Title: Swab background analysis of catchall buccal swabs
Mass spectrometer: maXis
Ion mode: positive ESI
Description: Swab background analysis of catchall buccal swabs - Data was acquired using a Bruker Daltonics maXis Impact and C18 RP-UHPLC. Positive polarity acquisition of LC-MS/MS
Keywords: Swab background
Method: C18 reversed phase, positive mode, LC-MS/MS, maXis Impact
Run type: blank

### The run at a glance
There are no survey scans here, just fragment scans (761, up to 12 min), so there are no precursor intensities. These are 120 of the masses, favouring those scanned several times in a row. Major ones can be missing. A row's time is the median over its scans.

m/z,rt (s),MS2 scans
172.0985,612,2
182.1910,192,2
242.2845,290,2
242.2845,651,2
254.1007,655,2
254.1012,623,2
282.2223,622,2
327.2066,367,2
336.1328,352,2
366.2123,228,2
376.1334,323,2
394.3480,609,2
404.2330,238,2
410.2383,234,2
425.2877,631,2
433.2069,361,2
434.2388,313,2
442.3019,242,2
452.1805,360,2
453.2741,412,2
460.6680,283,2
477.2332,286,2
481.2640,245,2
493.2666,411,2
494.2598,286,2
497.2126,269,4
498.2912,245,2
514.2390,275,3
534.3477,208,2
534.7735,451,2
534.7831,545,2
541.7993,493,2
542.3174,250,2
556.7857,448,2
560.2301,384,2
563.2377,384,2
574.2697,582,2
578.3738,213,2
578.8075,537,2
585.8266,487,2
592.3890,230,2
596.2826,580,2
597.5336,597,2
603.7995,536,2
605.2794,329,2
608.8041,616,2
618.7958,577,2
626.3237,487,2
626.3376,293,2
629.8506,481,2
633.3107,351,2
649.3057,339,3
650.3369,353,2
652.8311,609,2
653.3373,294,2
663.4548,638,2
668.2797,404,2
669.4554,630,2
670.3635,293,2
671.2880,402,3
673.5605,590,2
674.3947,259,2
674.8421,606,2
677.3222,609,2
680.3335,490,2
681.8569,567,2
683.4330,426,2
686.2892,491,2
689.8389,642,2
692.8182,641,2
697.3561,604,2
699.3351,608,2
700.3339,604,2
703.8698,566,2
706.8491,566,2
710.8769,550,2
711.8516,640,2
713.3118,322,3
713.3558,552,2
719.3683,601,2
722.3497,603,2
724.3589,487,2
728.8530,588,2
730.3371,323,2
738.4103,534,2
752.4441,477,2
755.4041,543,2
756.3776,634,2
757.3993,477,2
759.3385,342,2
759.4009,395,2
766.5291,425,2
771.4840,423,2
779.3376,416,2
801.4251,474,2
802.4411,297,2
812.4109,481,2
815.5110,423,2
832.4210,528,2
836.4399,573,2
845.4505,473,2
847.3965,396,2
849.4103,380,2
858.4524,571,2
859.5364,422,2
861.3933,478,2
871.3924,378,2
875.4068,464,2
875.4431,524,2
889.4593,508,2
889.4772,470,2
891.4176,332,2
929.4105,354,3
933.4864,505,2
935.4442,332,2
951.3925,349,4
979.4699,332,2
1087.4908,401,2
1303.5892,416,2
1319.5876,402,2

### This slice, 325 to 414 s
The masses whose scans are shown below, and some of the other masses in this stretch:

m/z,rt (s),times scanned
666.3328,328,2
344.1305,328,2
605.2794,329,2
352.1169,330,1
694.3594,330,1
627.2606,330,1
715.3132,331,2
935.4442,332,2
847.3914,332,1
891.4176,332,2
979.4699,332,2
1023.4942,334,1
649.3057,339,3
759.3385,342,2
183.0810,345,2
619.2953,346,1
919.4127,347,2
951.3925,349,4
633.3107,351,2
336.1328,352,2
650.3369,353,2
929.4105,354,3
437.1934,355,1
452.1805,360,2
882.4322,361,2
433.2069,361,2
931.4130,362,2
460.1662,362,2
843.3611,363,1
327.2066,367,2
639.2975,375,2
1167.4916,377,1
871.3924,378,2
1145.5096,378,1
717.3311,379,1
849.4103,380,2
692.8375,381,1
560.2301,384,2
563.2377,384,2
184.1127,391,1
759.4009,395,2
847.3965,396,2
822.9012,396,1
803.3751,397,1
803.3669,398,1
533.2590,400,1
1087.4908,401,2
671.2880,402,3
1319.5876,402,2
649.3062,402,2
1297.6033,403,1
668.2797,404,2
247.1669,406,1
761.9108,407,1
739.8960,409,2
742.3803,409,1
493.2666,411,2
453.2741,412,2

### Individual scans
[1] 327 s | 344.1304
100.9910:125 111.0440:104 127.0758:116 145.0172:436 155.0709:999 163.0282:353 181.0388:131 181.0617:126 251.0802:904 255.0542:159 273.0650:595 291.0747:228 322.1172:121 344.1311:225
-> Tentative composition C15H22NO8+. The call may need more than this one scan. Confidence 0.53.
Peak formulas, by exact mass:
111.0440 C6H7O2+
127.0758 C7H11O2+
155.0709 C8H11O3+
344.1311 C15H22NO8+ (precursor)

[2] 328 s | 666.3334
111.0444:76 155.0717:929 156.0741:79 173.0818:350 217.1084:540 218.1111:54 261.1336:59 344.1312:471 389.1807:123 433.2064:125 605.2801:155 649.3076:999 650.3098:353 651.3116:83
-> The ion is C30H52NO15+. Confidence 0.96.
Peak formulas, by exact mass:
111.0444 C6H7O2+
155.0717 C8H11O3+
173.0818 C8H13O4+
217.1084 C10H17O5+
261.1336 C12H21O6+
389.1807 C18H29O9+
433.2064 C20H33O10+
605.2801 C28H45O14+ (C2H7NO lost)
649.3076 C30H49O15+ (NH3 lost)

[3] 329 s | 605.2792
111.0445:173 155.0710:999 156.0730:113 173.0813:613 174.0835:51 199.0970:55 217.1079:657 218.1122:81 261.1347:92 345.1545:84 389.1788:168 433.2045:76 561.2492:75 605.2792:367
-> Ion C28H45O14+, likely [M+H]+ of C28H44O14; structure open. Confidence 0.71.
Peak formulas, by exact mass:
111.0445 C6H7O2+
155.0710 C8H11O3+
173.0813 C8H13O4+
199.0970 C10H15O4+
217.1079 C10H17O5+
261.1347 C12H21O6+
345.1545 C16H25O8+
389.1788 C18H29O9+
433.2045 C20H33O10+
561.2492 C26H41O13+ (C2H4O lost)
605.2792 C28H45O14+ (precursor)

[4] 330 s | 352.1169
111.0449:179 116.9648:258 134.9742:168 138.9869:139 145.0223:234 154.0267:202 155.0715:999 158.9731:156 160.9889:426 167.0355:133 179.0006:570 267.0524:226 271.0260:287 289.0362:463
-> Tentative composition C18H19NNaO5+.

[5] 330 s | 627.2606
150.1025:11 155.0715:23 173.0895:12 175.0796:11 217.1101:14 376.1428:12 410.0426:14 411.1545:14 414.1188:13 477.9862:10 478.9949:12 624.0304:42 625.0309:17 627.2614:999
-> Comes out with scan 3, and the two masses fit one molecule, C28H44O14, as [M+H]+ there and [M+Na]+ here. The ion is then C28H44NaO14+.

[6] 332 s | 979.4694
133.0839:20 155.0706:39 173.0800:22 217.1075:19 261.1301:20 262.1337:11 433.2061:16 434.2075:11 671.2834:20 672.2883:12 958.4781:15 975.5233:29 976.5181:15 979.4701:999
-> Tentative composition C44H76NaO22+. This ion alone may not settle the call. Confidence 0.74.
Peak formulas, by exact mass:
155.0706 C8H11O3+
979.4701 C44H76NaO22+ (precursor)

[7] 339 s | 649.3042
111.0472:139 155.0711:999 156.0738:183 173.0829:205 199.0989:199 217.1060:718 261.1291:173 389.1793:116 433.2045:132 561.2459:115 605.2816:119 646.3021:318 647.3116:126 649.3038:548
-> Tentative composition C30H49O15+. This ion alone may not settle the call. Confidence 0.68.
Peak formulas, by exact mass:
155.0711 C8H11O3+
173.0829 C8H13O4+
199.0989 C10H15O4+
217.1060 C10H17O5+
261.1291 C19H17O+
389.1793 C18H29O9+
433.2045 C20H33O10+
605.2816 C28H45O14+ (C2H4O lost)
649.3038 C30H49O15+ (precursor)

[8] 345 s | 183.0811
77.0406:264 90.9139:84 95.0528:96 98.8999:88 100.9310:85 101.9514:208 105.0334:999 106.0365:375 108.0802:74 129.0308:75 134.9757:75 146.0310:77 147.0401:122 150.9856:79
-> Tentatively Benzophenone, O=C(c1ccccc1)c1ccccc1 (C13H10O, [M+H]+). Confidence 0.58.
Peak formulas, by exact mass:
77.0406 C6H5+
105.0334 C7H5O+ (C6H6 lost)
Structure candidates for C13H10O [M+H]+, most likely first:
Benzophenone, O=C(c1ccccc1)c1ccccc1, p=58%
none of these, p=42%

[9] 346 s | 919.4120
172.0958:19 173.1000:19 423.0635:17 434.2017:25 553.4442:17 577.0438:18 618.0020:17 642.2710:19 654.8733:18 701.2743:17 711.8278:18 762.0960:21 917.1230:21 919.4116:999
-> Tentative composition C41H68NaO21+. This ion alone may not settle the call.

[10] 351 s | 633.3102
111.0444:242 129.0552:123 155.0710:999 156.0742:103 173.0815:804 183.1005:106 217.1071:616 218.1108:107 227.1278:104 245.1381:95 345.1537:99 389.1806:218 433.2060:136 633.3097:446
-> Tentative composition C30H49O14+. Confidence 0.69.
Peak formulas, by exact mass:
111.0444 C6H7O2+
129.0552 C6H9O3+
155.0710 C8H11O3+
173.0815 C8H13O4+
183.1005 C10H15O3+
217.1071 C10H17O5+
227.1278 C12H19O4+
245.1381 C12H21O5+
345.1537 C16H25O8+
389.1806 C18H29O9+
433.2060 C20H33O10+
633.3097 C30H49O14+ (precursor)

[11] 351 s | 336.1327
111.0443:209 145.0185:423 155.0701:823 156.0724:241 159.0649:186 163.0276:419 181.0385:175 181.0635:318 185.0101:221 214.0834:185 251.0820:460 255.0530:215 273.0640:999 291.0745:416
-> Neutral losses: C2H7N to 291.0745.

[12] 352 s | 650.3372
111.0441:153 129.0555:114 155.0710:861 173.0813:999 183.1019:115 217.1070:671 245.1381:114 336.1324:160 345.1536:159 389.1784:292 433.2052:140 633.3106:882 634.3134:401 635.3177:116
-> The ion is C30H52NO14+. Confidence 0.98.
Peak formulas, by exact mass:
111.0441 C6H7O2+
129.0555 C6H9O3+
155.0710 C8H11O3+
173.0813 C8H13O4+
183.1019 C10H15O3+
217.1070 C10H17O5+
245.1381 C12H21O5+
336.1324 C13H22NO9+
345.1536 C16H25O8+
389.1784 C18H29O9+
433.2052 C20H33O10+
633.3106 C30H49O14+ (NH3 lost)

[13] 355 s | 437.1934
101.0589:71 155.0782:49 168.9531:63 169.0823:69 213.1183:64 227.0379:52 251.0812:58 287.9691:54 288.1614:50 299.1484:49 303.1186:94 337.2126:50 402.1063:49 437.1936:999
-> Tentative composition C24H30NaO6+. This ion alone may not settle the call.

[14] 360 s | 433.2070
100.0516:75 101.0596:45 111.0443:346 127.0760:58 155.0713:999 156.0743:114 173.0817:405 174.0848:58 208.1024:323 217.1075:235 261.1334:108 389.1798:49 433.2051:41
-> [M+H]+ of C20H32O10; a weak lead is 1,4,7,14,17,20-hexaoxacyclohexacosane-8,13,21,26-tetrone, O=C1CCCCC(=O)OCCOCCOC(=O)CCCCC(=O)OCCOCCO1 or something close to it. Confidence 0.52.
Peak formulas, by exact mass:
101.0596 C5H9O2+
111.0443 C6H7O2+
127.0760 C7H11O2+
155.0713 C8H11O3+
173.0817 C8H13O4+
217.1075 C10H17O5+
261.1334 C12H21O6+
389.1798 C18H29O9+ (C2H4O lost)
433.2051 C20H33O10+ (precursor)
Structure candidates for C20H32O10 [M+H]+, most likely first:
1,4,7,14,17,20-hexaoxacyclohexacosane-8,13,21,26-tetrone, O=C1CCCCC(=O)OCCOCCOC(=O)CCCCC(=O)OCCOCCO1, p=38%
none of these, p=62%

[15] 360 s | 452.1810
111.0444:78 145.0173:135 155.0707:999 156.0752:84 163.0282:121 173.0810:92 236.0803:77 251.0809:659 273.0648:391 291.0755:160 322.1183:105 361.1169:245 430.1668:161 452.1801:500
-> Candidate ion formulas, none certain: C24H26N3O6+, score 0.13. Neutral losses: C3H9NO2 to 361.1169.

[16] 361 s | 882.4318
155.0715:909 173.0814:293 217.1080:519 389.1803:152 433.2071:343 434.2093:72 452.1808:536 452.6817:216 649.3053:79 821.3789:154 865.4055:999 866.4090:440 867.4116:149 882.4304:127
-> Comes out with scan 14, and the two masses fit one molecule, C20H32O10, as [M+H]+ there and [2M+NH4]+ here. So this ion is probably C40H68NO20+.
Peak formulas, by exact mass:
155.0715 C8H11O3+
173.0814 C8H13O4+
217.1080 C10H17O5+
389.1803 C18H29O9+
433.2071 C20H33O10+
452.1808 C18H30NO12+
649.3053 C30H49O15+
821.3789 C38H61O19+ (C2H7NO lost)
865.4055 C40H65O20+ (NH3 lost)
882.4304 C40H68NO20+ (precursor)

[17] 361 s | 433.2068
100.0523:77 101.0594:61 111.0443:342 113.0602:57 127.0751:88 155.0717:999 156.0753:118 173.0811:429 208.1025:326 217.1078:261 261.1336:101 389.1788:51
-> [M+H]+ of C20H32O10; a weak lead is 1,4,7,14,17,20-hexaoxacyclohexacosane-8,13,21,26-tetrone, O=C1CCCCC(=O)OCCOCCOC(=O)CCCCC(=O)OCCOCCO1 or something close to it. Confidence 0.52.
Peak formulas, by exact mass:
101.0594 C5H9O2+
111.0443 C6H7O2+
113.0602 C6H9O2+
127.0751 C7H11O2+
155.0717 C8H11O3+
173.0811 C8H13O4+
217.1078 C10H17O5+
261.1336 C12H21O6+
389.1788 C18H29O9+ (C2H4O lost)
Structure candidates for C20H32O10 [M+H]+, most likely first:
1,4,7,14,17,20-hexaoxacyclohexacosane-8,13,21,26-tetrone, O=C1CCCCC(=O)OCCOCCOC(=O)CCCCC(=O)OCCOCCO1, p=38%
none of these, p=62%

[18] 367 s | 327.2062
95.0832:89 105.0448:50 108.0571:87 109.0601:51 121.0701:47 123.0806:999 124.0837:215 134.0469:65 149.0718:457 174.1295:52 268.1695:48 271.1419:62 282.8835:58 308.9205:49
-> Tentative composition C20H27N2O2+. Confidence 0.69.
Peak formulas, by exact mass:
105.0448 C6H5N2+
123.0806 C8H11O+
149.0718 C8H9N2O+
174.1295 C12H16N+
268.1695 C18H22NO+ (C2H5NO lost)
271.1419 C16H19N2O2+ (C4H8 lost)
Structure candidates for C20H26N2O2 [M+H]+, most likely first:
Cc1cc(C(C)NCC2CC(=O)N(C)C2c2ccccc2)oc1C, p=18%
none of these, p=82%

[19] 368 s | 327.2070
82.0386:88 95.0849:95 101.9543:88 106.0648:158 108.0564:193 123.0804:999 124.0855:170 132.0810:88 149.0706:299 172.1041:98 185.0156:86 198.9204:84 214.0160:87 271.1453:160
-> Ion C20H27N2O2+, likely [M+H]+ of C20H26N2O2; structure open. A better scan would help confirm this. Confidence 0.85.
Peak formulas, by exact mass:
95.0849 C7H11+
106.0648 C7H8N+
123.0804 C8H11O+
132.0810 C9H10N+
149.0706 C8H9N2O+
271.1453 C16H19N2O2+ (C4H8 lost)

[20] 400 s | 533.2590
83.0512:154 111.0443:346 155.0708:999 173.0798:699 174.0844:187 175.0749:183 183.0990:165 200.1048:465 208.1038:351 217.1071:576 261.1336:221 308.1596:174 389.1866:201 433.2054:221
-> Fragments with one fitting formula: 83.0512 C5H7O+.

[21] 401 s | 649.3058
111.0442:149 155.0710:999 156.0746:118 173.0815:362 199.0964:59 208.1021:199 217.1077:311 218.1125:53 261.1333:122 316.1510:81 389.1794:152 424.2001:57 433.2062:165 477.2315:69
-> Tentative composition C30H49O15+. Confidence 0.66.
Peak formulas, by exact mass:
111.0442 C6H7O2+
155.0710 C8H11O3+
173.0815 C8H13O4+
199.0964 C10H15O4+
217.1077 C10H17O5+
261.1333 C12H21O6+
389.1794 C18H29O9+
433.2062 C20H33O10+
477.2315 C22H37O11+
Structure candidates for C30H48O15 [M+H]+, most likely first:
O=C1CCCCC(=O)OCCOCCOC(=O)CCCCC(=O)OCCOCCOC(=O)CCCCC(=O)OCCOCCO1 (in silico), p=22%
none of these, p=78%

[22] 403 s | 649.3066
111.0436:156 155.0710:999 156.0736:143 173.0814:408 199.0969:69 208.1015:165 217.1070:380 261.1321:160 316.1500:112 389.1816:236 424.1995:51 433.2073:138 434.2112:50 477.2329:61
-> Tentative composition C30H49O15+. Confidence 0.66.
Peak formulas, by exact mass:
111.0436 C6H7O2+
155.0710 C8H11O3+
173.0814 C8H13O4+
199.0969 C10H15O4+
217.1070 C10H17O5+
261.1321 C12H21O6+
389.1816 C18H29O9+
433.2073 C20H33O10+
477.2329 C22H37O11+
Structure candidates for C30H48O15 [M+H]+, most likely first:
O=C1CCCCC(=O)OCCOCCOC(=O)CCCCC(=O)OCCOCCOC(=O)CCCCC(=O)OCCOCCO1 (in silico), p=22%
none of these, p=78%

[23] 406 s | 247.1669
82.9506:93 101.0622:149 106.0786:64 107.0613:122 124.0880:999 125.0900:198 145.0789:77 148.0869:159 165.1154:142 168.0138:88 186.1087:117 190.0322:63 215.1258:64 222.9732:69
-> Tentative composition C12H19N6+. A better scan would help confirm this. Confidence 0.81.
Peak formulas, by exact mass:
107.0613 C6H7N2+
124.0880 C6H10N3+
148.0869 C8H10N3+ (C4H9N3 lost)
165.1154 C8H13N4+ (C4H6N2 lost)

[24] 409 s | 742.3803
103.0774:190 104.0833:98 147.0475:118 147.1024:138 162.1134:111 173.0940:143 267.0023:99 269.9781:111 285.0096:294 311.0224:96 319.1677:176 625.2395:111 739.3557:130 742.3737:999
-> Fragments with one fitting formula: 104.0833 C3H10N3O+, 103.0774 C5H11O2+.

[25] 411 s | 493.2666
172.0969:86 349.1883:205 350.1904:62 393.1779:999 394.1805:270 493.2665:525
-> Tentative composition C27H38N2NaO5+. This ion alone may not settle the call. Confidence 0.68.
Peak formulas, by exact mass:
172.0969 C8H14NO3+
393.1779 C21H26N2NaO4+
493.2665 C27H38N2NaO5+ (precursor)

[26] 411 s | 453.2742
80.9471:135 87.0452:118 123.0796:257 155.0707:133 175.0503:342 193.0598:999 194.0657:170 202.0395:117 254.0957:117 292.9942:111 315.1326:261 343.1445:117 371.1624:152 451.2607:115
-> Fragments with one fitting formula: 87.0452 C4H7O2+.

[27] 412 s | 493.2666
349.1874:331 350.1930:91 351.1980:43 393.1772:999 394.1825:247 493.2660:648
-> Tentative composition C27H38N2NaO5+. This ion alone may not settle the call. Confidence 0.77.
Peak formulas, by exact mass:
393.1772 C21H26N2NaO4+
493.2660 C27H38N2NaO5+ (precursor)

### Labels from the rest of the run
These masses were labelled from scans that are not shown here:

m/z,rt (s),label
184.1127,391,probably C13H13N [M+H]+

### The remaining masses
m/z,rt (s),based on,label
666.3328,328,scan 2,C30H52NO15+
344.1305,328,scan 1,tentatively C15H22NO8+
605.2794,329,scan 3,probably C28H44O14 [M+H]+
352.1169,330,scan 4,tentatively C18H19NNaO5+
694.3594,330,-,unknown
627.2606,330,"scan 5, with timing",probably [M+Na]+ of the molecule that gives 605.2794 (C28H44O14)
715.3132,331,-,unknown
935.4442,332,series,"likely an ethoxylated polymer, in a series with steps of C2H4O"
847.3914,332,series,"likely an ethoxylated polymer, in a series with steps of C2H4O"
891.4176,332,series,"likely an ethoxylated polymer, in a series with steps of C2H4O"
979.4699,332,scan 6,"tentatively C44H76NaO22+, in a PEG-type series, so probably a contaminant"
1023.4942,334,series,"likely an ethoxylated polymer, in a series with steps of C2H4O"
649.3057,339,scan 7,tentatively C30H49O15+
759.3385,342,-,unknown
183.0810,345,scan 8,"tentatively Benzophenone, C13H10O [M+H]+, usually a lab contaminant"
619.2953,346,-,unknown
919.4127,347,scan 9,tentatively C41H68NaO21+
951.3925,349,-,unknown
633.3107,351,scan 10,tentatively C30H49O14+
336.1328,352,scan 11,unknown
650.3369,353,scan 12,C30H52NO14+
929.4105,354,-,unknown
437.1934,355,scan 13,tentatively C24H30NaO6+
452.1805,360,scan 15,unknown
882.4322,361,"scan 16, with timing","probably [2M+NH4]+ of the molecule that gives 433.2069 (C20H32O10), usually a lab contaminant"
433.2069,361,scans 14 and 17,"tentatively 1,4,7,14,17,20-hexaoxacyclohexacosane-8,13,21,26-tetrone or an isomer, C20H32O10 [M+H]+, usually a lab contaminant"
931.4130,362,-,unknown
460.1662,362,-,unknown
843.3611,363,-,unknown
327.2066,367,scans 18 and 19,probably C20H26N2O2 [M+H]+
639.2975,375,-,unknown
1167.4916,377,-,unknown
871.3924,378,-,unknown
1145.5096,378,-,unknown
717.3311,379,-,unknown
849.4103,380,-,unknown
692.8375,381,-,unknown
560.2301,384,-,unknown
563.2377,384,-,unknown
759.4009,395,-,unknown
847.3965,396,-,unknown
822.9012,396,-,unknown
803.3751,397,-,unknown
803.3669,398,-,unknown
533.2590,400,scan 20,unknown
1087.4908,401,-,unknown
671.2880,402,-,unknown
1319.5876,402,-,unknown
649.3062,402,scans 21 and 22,tentatively C30H49O15+
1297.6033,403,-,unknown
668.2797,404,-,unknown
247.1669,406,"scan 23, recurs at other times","tentatively C12H19N6+ (perhaps background, or a peak's tail)"
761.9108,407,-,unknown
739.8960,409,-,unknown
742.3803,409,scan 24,unknown
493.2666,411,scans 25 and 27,tentatively C27H38N2NaO5+
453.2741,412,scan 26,unknown

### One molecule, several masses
- At 329 s, 2 masses probably come from one molecule, C28H44O14: 605.2794 [M+H]+ and 627.2606 [M+Na]+.
- At 361 s, 2 masses probably come from one molecule, tentatively 1,4,7,14,17,20-hexaoxacyclohexacosane-8,13,21,26-tetrone or an isomer (C20H32O10), usually a lab contaminant: 433.2069 [M+H]+ and 882.4322 [2M+NH4]+.